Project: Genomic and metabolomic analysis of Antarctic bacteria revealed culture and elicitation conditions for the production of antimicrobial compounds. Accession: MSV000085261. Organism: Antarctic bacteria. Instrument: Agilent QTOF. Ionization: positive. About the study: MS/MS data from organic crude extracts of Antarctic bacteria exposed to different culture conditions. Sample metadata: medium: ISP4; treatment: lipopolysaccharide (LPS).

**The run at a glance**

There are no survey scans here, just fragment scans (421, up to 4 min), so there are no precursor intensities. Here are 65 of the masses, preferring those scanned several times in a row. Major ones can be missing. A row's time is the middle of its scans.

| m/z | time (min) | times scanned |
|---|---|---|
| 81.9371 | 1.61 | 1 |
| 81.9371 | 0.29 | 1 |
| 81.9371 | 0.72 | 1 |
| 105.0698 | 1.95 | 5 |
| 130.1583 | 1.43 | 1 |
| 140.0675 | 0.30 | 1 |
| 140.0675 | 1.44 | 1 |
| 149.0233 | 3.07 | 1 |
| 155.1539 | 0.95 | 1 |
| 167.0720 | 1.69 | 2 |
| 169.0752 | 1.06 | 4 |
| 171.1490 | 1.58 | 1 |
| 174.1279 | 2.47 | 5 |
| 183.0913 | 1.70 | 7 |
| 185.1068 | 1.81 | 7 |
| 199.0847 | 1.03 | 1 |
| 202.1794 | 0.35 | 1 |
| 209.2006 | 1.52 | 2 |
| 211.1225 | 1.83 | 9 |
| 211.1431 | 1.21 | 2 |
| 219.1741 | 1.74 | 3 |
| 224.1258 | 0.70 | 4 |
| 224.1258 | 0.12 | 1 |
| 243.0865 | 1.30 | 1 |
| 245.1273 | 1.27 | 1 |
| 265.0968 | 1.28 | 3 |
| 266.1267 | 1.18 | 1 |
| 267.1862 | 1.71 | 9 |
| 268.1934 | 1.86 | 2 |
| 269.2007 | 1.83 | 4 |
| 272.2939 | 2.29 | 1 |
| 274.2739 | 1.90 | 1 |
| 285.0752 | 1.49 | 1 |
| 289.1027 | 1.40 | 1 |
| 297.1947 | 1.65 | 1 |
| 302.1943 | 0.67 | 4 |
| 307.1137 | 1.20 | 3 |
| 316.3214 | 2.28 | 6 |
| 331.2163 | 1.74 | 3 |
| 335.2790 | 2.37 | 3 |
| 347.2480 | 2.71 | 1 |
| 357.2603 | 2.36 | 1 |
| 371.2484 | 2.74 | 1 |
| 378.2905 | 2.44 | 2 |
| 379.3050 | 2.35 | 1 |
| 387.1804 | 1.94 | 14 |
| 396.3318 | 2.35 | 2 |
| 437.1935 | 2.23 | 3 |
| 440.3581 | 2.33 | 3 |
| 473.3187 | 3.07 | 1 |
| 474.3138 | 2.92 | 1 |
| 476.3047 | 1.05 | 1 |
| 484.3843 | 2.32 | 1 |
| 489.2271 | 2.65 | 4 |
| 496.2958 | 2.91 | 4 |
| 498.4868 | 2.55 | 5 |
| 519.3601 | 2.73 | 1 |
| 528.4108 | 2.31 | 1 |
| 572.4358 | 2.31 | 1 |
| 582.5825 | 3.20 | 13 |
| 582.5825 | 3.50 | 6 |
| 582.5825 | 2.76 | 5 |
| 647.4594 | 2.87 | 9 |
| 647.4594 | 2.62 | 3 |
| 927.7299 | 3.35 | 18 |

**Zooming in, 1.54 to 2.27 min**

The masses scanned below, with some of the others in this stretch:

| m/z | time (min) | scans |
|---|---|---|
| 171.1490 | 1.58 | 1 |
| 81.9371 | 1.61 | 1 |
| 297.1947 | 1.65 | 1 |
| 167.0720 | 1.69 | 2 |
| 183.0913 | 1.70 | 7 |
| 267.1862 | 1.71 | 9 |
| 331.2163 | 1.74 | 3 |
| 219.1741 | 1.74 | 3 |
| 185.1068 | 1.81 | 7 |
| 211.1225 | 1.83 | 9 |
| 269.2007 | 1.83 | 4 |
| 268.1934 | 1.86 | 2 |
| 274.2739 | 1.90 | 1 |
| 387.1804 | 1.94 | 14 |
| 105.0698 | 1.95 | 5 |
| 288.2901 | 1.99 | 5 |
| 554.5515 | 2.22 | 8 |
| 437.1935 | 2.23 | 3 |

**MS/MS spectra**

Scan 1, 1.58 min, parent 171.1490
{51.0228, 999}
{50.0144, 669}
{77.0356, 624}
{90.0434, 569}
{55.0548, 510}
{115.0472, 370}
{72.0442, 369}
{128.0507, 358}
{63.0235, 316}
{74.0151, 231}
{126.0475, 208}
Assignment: Ion C9H19N2O+, likely [M+H]+ of C9H18N2O; structure open. (p = 0.77).
Annotated peaks: 51.0228 C4H3+ | 55.0548 C4H7+ | 63.0235 C5H3+ | 72.0442 C3H6NO+

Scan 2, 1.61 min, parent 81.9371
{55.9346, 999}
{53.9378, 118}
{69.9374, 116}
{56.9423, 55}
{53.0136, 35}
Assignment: Reads as inorganic or metal-containing ion. (p = 0.80)

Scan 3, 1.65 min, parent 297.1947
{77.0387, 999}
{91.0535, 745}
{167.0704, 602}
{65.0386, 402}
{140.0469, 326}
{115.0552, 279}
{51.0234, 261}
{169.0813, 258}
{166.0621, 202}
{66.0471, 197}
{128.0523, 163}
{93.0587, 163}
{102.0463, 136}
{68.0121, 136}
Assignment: Ion C19H25N2O+, likely [M+H]+ of C19H24N2O; structure open. (p = 0.90).
Annotated peaks: 51.0234 C4H3+ | 65.0386 C5H5+ | 68.0121 C3H2NO+ | 77.0387 C6H5+ | 91.0535 C7H7+ | 115.0552 C9H7+

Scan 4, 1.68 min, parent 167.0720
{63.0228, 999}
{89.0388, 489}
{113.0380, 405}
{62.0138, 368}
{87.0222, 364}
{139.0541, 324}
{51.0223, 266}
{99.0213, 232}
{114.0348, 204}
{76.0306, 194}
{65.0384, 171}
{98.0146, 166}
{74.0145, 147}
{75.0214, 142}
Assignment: Small ions: 89.0388 C7H5+. Formula candidates: C7H8FN4+ 0.13.

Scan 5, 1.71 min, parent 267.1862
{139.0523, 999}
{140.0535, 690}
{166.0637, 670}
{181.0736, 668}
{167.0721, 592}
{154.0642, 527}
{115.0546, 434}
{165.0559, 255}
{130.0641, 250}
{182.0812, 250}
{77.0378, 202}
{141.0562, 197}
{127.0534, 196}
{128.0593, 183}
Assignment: Reads as calcium adduct ion (CaC14H29NO+). (p = 0.55)

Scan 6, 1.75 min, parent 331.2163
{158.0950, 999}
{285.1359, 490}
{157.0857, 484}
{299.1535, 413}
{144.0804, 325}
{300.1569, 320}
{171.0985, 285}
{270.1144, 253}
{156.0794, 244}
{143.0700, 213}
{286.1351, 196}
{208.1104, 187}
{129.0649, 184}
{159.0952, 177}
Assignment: Tentative composition C23H27N2+. A better scan would help confirm this. Some main peaks are unassigned, so the spectrum may be mixed.

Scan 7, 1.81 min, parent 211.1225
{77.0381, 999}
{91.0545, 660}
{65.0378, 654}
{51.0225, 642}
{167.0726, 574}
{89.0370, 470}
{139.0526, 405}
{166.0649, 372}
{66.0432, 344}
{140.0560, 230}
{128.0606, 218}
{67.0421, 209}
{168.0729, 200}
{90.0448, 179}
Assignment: Ion C14H15N2+, likely [M+H]+ of C14H14N2; structure open. (p = 0.86).
Annotated peaks: 51.0225 C4H3+ | 65.0378 C5H5+ | 77.0381 C6H5+ | 89.0370 C7H5+ | 91.0545 C7H7+ | 139.0526 C11H7+ | 166.0649 C12H8N+
Possible structures for C14H14N2 [M+H]+ (probability): 7% N,N-diphenylaziridin-1-amine, c1ccc(N(c2ccccc2)N2CC2)cc1 | 5% 2-ethenyl-1,1-diphenylhydrazine, C=CNN(c1ccccc1)c1ccccc1 | 88% none of these

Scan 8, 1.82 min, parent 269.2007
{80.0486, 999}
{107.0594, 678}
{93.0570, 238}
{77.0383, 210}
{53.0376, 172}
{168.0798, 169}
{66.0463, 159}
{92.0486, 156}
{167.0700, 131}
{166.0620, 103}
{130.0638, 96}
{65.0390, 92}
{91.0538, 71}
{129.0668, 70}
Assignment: [M+H]+ of C18H24N2, probably 6PPD, CC(C)CC(C)Nc1ccc(Nc2ccccc2)cc1. (p = 0.87). Likely class: Organonitrogen compounds.
Annotated peaks: 53.0376 C4H5+ | 65.0390 C5H5+ | 77.0383 C6H5+ phenyl | 80.0486 C5H6N+ | 91.0538 C7H7+ | 92.0486 C6H6N+ | 107.0594 C6H7N2+ | 130.0638 C9H8N+ | 168.0798 C12H10N+
Possible structures for C18H24N2 [M+H]+ (probability): 87% 6PPD, CC(C)CC(C)Nc1ccc(Nc2ccccc2)cc1 | 4% 4-N-hexan-2-yl-1-N-phenylbenzene-1,4-diamine, CCCCC(C)Nc1ccc(Nc2ccccc2)cc1 | 9% none of these

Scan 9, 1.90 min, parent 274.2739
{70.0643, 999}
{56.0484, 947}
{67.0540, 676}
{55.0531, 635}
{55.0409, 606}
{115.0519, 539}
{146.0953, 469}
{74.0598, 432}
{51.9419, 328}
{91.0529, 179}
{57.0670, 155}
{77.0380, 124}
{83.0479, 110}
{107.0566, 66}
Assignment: Ion C16H36NO2+, likely [M+H]+ of C16H35NO2; structure open. A better scan would help confirm this. (p = 0.84).
Annotated peaks: 55.0531 C4H7+ | 56.0484 C3H6N+ | 67.0540 C5H7+ | 70.0643 C4H8N+ | 74.0598 C3H8NO+ | 83.0479 C5H7O+
Possible structures for C16H35NO2 [M+H]+ (probability): 45% Lauryldiethanolamine, CCCCCCCCCCCCN(CCO)CCO | 55% none of these

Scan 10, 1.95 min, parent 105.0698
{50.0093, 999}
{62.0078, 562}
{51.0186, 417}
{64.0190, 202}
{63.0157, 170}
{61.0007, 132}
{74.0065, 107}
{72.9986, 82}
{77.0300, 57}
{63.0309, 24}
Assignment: Ion formula C8H9+; adduct and structure open. Some main peaks are unassigned, so the spectrum may be mixed.

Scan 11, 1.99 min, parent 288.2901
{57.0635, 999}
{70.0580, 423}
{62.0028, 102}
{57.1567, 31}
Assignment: Tentative composition C17H38NO2+. Some main peaks are unassigned, so the spectrum may be mixed.

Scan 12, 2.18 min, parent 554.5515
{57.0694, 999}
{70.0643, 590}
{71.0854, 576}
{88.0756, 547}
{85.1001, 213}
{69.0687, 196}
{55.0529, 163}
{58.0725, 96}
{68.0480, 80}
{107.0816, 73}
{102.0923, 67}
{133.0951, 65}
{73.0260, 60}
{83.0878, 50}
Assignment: Tentative composition C35H72NO3+. (p = 0.88).
Annotated peaks: 55.0529 C4H7+ | 57.0694 C4H9+ | 69.0687 C5H9+ | 71.0854 C5H11+ | 85.1001 C6H13+

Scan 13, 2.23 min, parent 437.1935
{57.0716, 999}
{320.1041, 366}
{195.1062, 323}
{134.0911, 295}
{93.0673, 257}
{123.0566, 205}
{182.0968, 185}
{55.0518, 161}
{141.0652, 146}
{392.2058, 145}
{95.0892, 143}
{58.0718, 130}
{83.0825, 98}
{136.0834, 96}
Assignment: Tentative composition C24H30NaO6+. A better scan would help confirm this. Some main peaks are unassigned, so the spectrum may be mixed.

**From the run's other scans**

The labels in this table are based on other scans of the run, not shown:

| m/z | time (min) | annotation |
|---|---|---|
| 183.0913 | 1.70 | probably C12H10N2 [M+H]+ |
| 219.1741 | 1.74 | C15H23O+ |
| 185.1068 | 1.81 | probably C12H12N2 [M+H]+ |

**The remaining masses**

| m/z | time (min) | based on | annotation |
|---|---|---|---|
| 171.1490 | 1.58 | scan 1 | probably C9H18N2O [M+H]+ |
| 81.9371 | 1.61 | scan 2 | probably an inorganic or metal-containing ion |
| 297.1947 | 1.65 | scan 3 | probably C19H24N2O [M+H]+ |
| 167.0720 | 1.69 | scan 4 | no label |
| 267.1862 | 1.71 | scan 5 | probably a calcium adduct ion |
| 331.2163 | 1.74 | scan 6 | tentatively C23H27N2+ (the spectrum may be mixed) |
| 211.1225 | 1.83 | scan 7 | probably C14H14N2 [M+H]+ |
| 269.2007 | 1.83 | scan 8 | likely 6PPD, C18H24N2 [M+H]+, usually a lab contaminant |
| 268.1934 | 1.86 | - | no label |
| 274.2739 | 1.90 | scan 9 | probably C16H35NO2 [M+H]+ |
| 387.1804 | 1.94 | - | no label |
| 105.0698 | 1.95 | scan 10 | probably C8H9+ (the spectrum may be mixed) |
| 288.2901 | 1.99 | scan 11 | tentatively C17H38NO2+ (the spectrum may be mixed) |
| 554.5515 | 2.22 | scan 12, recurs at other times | tentatively C35H72NO3+ (perhaps background, or a peak's tail) |
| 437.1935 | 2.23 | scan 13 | tentatively C24H30NaO6+ (the spectrum may be mixed) |